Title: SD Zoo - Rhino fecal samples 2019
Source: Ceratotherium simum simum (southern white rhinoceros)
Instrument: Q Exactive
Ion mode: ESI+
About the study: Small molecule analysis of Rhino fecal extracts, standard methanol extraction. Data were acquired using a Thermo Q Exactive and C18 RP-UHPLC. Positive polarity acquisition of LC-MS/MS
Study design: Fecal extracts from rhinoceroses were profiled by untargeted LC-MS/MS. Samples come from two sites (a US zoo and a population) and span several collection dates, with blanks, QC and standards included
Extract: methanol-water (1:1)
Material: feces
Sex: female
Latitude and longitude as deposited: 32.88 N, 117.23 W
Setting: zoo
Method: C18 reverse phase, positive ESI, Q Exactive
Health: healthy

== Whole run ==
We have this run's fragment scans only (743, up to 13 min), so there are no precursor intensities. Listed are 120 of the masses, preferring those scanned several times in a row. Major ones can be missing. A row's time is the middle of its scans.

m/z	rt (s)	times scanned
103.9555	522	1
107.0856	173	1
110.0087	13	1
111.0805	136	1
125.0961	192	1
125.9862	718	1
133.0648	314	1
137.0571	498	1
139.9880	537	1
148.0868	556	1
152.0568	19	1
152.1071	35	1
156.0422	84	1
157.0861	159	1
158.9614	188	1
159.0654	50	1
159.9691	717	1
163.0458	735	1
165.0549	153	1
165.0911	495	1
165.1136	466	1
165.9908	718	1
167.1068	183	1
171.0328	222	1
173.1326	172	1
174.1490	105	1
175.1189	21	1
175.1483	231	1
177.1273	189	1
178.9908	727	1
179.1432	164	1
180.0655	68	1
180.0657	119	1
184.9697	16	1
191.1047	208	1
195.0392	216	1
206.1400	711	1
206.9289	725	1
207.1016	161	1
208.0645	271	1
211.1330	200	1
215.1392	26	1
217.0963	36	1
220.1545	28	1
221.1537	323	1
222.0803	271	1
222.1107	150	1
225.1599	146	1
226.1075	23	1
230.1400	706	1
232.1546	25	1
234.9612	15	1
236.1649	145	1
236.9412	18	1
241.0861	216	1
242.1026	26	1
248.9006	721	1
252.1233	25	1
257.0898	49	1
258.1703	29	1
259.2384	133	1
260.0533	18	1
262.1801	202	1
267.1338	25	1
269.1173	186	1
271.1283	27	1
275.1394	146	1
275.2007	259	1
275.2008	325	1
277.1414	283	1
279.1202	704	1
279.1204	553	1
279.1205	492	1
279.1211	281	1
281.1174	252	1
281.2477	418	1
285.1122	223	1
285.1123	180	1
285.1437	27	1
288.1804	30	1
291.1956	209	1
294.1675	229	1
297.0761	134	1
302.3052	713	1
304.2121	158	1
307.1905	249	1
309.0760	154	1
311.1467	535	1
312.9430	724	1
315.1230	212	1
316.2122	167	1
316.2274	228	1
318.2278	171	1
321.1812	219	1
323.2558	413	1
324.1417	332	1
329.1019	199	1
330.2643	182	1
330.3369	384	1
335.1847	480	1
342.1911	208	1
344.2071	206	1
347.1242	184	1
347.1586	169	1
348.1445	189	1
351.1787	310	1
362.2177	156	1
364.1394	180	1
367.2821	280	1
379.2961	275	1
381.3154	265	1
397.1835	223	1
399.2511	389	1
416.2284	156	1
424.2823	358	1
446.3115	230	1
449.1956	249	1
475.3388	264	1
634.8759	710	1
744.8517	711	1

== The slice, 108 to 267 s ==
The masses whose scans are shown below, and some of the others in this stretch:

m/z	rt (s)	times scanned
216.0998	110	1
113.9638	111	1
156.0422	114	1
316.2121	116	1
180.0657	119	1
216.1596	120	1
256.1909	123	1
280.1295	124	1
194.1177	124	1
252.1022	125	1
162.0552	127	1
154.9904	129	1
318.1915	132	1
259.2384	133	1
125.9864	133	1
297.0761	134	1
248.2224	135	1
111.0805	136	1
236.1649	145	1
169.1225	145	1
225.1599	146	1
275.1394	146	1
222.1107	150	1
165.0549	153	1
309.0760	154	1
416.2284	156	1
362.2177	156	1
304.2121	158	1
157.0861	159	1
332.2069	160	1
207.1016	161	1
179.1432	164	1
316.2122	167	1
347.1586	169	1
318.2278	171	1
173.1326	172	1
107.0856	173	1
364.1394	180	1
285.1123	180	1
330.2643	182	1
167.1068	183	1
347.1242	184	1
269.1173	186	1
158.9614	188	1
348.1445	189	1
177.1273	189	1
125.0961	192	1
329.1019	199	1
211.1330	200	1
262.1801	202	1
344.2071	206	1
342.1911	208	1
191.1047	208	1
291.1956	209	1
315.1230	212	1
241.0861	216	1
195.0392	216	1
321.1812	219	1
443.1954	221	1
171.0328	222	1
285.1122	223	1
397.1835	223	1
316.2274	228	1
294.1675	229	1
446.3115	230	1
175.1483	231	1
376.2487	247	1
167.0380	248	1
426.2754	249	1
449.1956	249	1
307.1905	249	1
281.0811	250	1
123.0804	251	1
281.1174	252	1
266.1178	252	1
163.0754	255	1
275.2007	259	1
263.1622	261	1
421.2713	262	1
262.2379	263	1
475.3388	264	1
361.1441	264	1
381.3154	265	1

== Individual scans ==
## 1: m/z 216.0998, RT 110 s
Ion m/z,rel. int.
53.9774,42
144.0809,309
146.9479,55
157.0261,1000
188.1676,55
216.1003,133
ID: Likely formula C11H15NO2 ([M+Na]+, ion C11H15NNaO2+).
Fragment ions:
- m/z 144.0809 C10H10N+
- m/z 157.0261 C8H6NaO2+ loss of C3H9N
- m/z 216.1003 C11H15NNaO2+ precursor

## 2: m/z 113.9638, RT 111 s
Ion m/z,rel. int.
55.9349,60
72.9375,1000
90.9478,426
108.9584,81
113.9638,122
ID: Reads as inorganic or metal-containing ion.

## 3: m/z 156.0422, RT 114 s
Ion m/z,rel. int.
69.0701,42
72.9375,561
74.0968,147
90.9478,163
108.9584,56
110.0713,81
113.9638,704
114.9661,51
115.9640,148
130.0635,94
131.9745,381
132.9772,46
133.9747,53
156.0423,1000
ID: Formula: undetermined. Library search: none.

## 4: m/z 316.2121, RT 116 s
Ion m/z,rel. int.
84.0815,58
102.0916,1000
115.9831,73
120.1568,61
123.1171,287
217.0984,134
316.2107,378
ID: Likely formula C16H29NO5 ([M+H]+, ion C16H30NO5+).
Ranked candidates for C16H29NO5 [M+H]+:
- COC(=O)CCC(=O)OCCN1C(C)(C)CC(O)CC1(C)C: 11%
- CC1(C)CC(OC(=O)CCCC(=O)O)CC(C)(C)N1CCO (in silico): 3%
- COC(=O)CCC(=O)OC1CC(C)(C)N(CCO)C(C)(C)C1 (in silico): 3%
- not listed: 83%
Fragment ions:
- m/z 84.0815 C5H10N+
- m/z 102.0916 C5H12NO+
- m/z 123.1171 C9H15+
- m/z 316.2107 C16H30NO5+ precursor

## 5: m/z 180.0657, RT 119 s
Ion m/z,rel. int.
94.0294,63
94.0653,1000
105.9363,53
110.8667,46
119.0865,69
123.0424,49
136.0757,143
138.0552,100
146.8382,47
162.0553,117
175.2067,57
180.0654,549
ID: [M+H]+ of C9H9NO3, probably 4-Acetamidobenzoic acid, CC(=O)Nc1ccc(C(=O)O)cc1. Class: Benzene and substituted derivatives.
Ranked candidates for C9H9NO3 [M+H]+:
- 4-Acetamidobenzoic acid, CC(=O)Nc1ccc(C(=O)O)cc1: 89%
- not listed: 11%
Fragment ions:
- m/z 94.0294 C5H4NO+ loss of C4H6O2
- m/z 94.0653 C6H8N+ loss of C3H2O3
- m/z 136.0757 C8H10NO+ loss of CO2
- m/z 138.0552 C7H8NO2+ loss of C2H2O
- m/z 162.0553 C9H8NO2+ loss of H2O
- m/z 180.0654 C9H10NO3+ precursor

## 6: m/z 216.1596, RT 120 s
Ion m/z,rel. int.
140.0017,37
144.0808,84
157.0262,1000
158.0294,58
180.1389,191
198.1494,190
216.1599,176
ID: Tentative composition C11H22NO3+. Some main peaks are unassigned, so the spectrum may be mixed.

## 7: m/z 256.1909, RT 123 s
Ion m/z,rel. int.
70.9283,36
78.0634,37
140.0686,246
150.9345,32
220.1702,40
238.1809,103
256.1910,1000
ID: Tentative composition C14H26NO3+.

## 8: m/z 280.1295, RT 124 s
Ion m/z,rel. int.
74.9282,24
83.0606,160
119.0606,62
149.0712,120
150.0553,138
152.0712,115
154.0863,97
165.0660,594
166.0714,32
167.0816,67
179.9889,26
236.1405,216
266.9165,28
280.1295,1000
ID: Neutral losses: CO2 to 236.1405. Low-mass fragments fit 167.0816 C8H11N2O2+, 154.0863 C8H12NO2+, 152.0712 C8H10NO2+, 119.0606 C7H7N2+, 83.0606 C4H7N2+. Formula: undetermined. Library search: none.

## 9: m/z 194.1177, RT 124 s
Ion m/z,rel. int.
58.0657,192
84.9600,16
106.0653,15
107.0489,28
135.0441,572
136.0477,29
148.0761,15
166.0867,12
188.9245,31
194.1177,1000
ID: Tentatively (4-carboxyphenyl)methyl-trimethylazanium, C[N+](C)(C)Cc1ccc(C(=O)O)cc1 (C11H16NO2, [M]+).
Ranked candidates for C11H16NO2 [M]+:
- (4-carboxyphenyl)methyl-trimethylazanium, C[N+](C)(C)Cc1ccc(C(=O)O)cc1: 57%
- (3-carboxyphenyl)methyl-trimethylazanium, C[N+](C)(C)Cc1cccc(C(=O)O)c1: 6%
- not listed: 37%
Fragment ions:
- m/z 58.0657 C3H8N+
- m/z 107.0489 C7H7O+ loss of C4H9NO
- m/z 135.0441 C8H7O2+ loss of C3H9N
- m/z 194.1177 C11H16NO2+ precursor

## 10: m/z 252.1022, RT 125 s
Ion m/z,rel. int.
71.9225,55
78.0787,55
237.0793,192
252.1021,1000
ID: Tentative composition C16H14NO2+. A better scan would help confirm this.
Fragment ions:
- m/z 237.0793 C15H11NO2+•
- m/z 252.1021 C16H14NO2+ precursor

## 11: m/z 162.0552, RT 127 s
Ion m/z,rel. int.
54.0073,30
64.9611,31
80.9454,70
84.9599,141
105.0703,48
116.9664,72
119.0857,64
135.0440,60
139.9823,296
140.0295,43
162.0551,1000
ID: Ion formula C9H8NO2+; adduct and structure open. A better scan would help confirm this.

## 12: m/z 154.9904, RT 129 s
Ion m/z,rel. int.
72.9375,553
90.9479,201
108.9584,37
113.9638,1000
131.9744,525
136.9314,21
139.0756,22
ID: Reads as inorganic or metal-containing ion.

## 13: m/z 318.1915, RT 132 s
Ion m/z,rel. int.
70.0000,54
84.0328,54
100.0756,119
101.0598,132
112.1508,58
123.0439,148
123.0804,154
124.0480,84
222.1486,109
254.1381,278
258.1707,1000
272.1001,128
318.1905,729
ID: Tentative composition C15H28NO6+.
Fragment ions:
- m/z 100.0756 C5H10NO+
- m/z 101.0598 C5H9O2+
- m/z 123.0439 C7H7O2+
- m/z 123.0804 C8H11O+
- m/z 222.1486 C13H20NO2+
- m/z 254.1381 C13H20NO4+
- m/z 258.1707 C13H24NO4+ loss of C2H4O2
- m/z 318.1905 C15H28NO6+ precursor

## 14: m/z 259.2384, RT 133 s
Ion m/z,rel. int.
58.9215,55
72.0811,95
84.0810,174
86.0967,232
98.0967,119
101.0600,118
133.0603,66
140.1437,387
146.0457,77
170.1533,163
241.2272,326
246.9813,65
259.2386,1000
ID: Likely formula C14H30N2O2 ([M+H]+, ion C14H31N2O2+).
Fragment ions:
- m/z 72.0811 C4H10N+
- m/z 84.0810 C5H10N+
- m/z 86.0967 C5H12N+
- m/z 98.0967 C6H12N+
- m/z 101.0600 C5H9O2+
- m/z 140.1437 C9H18N+
- m/z 170.1533 C10H20NO+ loss of C4H11NO
- m/z 241.2272 C14H29N2O+ loss of H2O
- m/z 259.2386 C14H31N2O2+ precursor

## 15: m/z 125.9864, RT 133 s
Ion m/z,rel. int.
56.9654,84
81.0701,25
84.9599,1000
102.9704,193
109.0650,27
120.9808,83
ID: Reads as calcium adduct ion (CaC3H4NO2+).

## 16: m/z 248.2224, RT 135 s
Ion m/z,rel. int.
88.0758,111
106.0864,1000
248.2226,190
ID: Likely formula C13H29NO3 ([M+H]+, ion C13H30NO3+).
Fragment ions:
- m/z 88.0758 C4H10NO+
- m/z 106.0864 C4H12NO2+
- m/z 248.2226 C13H30NO3+ precursor

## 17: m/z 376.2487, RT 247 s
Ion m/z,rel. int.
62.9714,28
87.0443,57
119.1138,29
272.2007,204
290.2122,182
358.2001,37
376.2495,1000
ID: Tentative composition C22H34NO4+.
Fragment ions:
- m/z 87.0443 C4H7O2+
- m/z 272.2007 C18H26NO+
- m/z 290.2122 C18H28NO2+ loss of C4H6O2
- m/z 376.2495 C22H34NO4+ precursor

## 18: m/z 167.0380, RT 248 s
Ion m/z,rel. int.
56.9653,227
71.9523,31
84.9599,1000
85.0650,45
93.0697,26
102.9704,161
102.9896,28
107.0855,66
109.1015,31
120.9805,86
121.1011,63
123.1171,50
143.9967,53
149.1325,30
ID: Reads as calcium adduct ion (CaC7H11O2+).

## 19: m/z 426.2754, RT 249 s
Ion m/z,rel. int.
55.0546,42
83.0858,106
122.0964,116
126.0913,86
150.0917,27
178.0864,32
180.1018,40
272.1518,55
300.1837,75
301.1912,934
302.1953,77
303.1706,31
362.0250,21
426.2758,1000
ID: Tentative composition C25H36N3O3+.
Fragment ions:
- m/z 55.0546 C4H7+
- m/z 83.0858 C6H11+
- m/z 122.0964 C8H12N+
- m/z 126.0913 C7H12NO+
- m/z 180.1018 C10H14NO2+
- m/z 301.1912 C18H25N2O2+
- m/z 426.2758 C25H36N3O3+ precursor

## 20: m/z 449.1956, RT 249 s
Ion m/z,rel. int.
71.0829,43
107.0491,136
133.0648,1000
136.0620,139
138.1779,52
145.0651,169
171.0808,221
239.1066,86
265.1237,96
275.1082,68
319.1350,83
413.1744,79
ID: Likely formula C27H28O6 ([M+H]+, ion C27H29O6+).
Fragment ions:
- m/z 107.0491 C7H7O+
- m/z 133.0648 C9H9O+
- m/z 145.0651 C10H9O+
- m/z 171.0808 C12H11O+
- m/z 239.1066 C16H15O2+
- m/z 413.1744 C27H25O4+ loss of 2 H2O

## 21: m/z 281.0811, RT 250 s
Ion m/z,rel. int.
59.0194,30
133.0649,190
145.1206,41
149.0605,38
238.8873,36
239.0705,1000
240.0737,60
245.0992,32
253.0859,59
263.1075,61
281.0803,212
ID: Tentative composition C17H13O4+.
Fragment ions:
- m/z 133.0649 C9H9O+
- m/z 239.0705 C15H11O3+ loss of C2H2O
- m/z 253.0859 C16H13O3+ loss of CO
- m/z 281.0803 C17H13O4+ precursor

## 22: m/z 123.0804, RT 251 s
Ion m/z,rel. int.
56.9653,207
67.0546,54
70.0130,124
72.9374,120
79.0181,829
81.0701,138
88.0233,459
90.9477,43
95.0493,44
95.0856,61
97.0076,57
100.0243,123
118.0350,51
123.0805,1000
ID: Likely formula C8H10O ([M+H]+, ion C8H11O+).

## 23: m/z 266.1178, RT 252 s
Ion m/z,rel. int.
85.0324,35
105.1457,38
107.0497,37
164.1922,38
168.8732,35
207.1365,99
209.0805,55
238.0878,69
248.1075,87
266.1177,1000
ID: Tentative composition C17H16NO2+. A better scan would help confirm this.

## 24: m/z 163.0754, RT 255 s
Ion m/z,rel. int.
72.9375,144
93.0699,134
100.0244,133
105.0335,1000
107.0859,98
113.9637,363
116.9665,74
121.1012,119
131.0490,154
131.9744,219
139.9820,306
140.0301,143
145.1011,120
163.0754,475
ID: Ion formula C10H11O2+; adduct and structure open. A better scan would help confirm this.

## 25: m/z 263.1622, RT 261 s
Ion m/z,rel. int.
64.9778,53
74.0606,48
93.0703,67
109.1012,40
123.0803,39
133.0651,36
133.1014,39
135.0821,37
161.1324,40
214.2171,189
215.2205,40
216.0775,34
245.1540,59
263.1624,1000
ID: Low-mass fragments fit 161.1324 C12H17+, 123.0803 C8H11O+, 109.1012 C8H13+, 93.0703 C7H9+, 74.0606 C3H8NO+. Formula: undetermined. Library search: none.

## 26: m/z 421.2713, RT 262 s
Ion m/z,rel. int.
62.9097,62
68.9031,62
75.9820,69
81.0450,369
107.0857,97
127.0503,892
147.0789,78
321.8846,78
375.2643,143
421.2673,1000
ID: Low-mass fragments fit 127.0503 C5H7N2O2+, 107.0857 C8H11+, 81.0450 C4H5N2+. Formula: undetermined. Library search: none.

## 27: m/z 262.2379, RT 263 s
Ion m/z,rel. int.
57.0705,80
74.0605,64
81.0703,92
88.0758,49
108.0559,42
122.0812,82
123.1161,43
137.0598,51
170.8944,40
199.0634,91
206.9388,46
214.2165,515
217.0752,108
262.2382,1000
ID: Tentative composition C14H32NO3+.
Ranked candidates for C14H32NO3 [M]+:
- CCCCCCCCCC[N+](CO)(CO)CCO (in silico): 11%
- CCCCCCCCCC[N+](O)(CCO)CCO (in silico): 6%
- not listed: 83%
Fragment ions:
- m/z 57.0705 C4H9+
- m/z 74.0605 C3H8NO+
- m/z 81.0703 C6H9+
- m/z 88.0758 C4H10NO+
- m/z 122.0812 C4H12NO3+
- m/z 123.1161 C9H15+
- m/z 214.2165 C13H28NO+ loss of CH4O2
- m/z 262.2382 C14H32NO3+ precursor

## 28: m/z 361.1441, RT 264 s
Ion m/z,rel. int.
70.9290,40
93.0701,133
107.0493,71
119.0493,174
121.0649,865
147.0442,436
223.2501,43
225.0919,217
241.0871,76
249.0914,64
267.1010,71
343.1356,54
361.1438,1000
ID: Low-mass fragments fit 121.0649 C8H9O+, 107.0493 C7H7O+, 93.0701 C7H9+. Formula: undetermined. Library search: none.

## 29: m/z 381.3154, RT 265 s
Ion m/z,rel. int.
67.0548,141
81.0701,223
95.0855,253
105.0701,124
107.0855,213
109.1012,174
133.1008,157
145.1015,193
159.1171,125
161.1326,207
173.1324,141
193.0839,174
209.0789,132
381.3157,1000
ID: Tentative composition C27H41O+.
Ranked candidates:
- C=C1C(=CC=C2CCCC3(C)C2CCC3C(C)CC=CC=O)CC(C)CC1C as [M+H]+: 10%
- Secalciferol, C=C1CCC(O)CC1=CC=C1CCCC2(C)C1CCC2C(C)CCC(O)C(C)(C)O as [M+H-2H2O]+: 9%
- C=C(C)C=CC=C(C)C1=CCC2C3CCC4CC(O)CCC4(C)C3CCC12C as [M+H]+: 4%
- 23,25-dihydroxycalciol, C=C1CCC(O)CC1=CC=C1CCCC2(C)C1CCC2C(C)CC(O)CC(C)(C)O as [M+H-2H2O]+: 3%
- not listed: 74%
Fragment ions:
- m/z 67.0548 C5H7+
- m/z 81.0701 C6H9+
- m/z 95.0855 C7H11+
- m/z 105.0701 C8H9+
- m/z 107.0855 C8H11+
- m/z 109.1012 C8H13+
- m/z 133.1008 C10H13+
- m/z 145.1015 C11H13+
- m/z 159.1171 C12H15+
- m/z 161.1326 C12H17+
- m/z 173.1324 C13H17+
- m/z 381.3157 C27H41O+ precursor

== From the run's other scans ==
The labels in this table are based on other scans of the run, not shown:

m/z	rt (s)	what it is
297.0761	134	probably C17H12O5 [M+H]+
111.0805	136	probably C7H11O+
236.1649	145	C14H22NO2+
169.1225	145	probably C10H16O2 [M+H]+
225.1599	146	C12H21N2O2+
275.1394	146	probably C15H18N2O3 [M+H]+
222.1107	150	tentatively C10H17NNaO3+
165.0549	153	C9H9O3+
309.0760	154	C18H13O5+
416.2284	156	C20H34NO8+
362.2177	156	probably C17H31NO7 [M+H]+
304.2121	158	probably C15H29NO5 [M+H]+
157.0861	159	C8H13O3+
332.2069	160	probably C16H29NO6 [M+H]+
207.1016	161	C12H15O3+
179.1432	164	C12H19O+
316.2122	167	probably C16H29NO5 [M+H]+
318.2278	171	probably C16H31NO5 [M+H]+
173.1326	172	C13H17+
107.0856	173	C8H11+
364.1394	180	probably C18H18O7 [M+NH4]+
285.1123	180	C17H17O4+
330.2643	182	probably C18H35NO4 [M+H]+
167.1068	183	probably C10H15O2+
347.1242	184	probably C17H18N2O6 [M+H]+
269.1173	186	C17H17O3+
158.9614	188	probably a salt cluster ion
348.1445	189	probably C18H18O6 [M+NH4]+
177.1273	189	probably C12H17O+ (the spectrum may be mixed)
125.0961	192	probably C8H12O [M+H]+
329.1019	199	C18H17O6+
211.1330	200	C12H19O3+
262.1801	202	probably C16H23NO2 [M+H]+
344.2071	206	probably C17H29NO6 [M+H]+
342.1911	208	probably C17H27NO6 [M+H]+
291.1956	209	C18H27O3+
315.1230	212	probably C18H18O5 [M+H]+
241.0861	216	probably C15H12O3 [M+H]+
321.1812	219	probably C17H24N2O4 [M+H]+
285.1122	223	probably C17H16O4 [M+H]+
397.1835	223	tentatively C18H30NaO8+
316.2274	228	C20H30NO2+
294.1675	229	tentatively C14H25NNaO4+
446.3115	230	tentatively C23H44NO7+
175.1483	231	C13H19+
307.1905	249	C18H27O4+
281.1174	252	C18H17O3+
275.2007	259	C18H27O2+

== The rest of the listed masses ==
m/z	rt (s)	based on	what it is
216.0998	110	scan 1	probably C11H15NO2 [M+Na]+
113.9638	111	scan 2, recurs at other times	probably an inorganic or metal-containing ion (perhaps background, or a peak's tail)
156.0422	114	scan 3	unknown
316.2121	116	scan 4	probably C16H29NO5 [M+H]+
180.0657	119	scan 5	likely 4-Acetamidobenzoic acid, C9H9NO3 [M+H]+
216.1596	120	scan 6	tentatively C11H22NO3+ (the spectrum may be mixed)
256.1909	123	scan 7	tentatively C14H26NO3+
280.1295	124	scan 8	unknown
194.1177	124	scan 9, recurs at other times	tentatively (4-carboxyphenyl)methyl-trimethylazanium, C11H16NO2 [M]+, usually a lab contaminant (perhaps background, or a peak's tail)
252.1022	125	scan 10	tentatively C16H14NO2+
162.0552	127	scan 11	probably C9H8NO2+
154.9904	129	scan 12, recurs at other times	probably an inorganic or metal-containing ion (perhaps background, or a peak's tail)
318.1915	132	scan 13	tentatively C15H28NO6+
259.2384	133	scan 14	probably C14H30N2O2 [M+H]+
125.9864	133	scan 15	probably a calcium adduct ion
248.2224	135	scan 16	probably C13H29NO3 [M+H]+
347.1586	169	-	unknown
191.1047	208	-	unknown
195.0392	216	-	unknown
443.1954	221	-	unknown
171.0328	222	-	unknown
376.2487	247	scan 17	tentatively C22H34NO4+
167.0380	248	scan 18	probably a calcium adduct ion
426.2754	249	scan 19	tentatively C25H36N3O3+
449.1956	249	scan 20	probably C27H28O6 [M+H]+
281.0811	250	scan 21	tentatively C17H13O4+
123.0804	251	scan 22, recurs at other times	probably C8H10O [M+H]+ (perhaps background, or a peak's tail)
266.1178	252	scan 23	tentatively C17H16NO2+
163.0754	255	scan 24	probably C10H11O2+
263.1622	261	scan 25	unknown
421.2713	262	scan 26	unknown
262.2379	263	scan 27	tentatively C14H32NO3+
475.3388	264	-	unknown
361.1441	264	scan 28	unknown
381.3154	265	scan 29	tentatively C27H41O+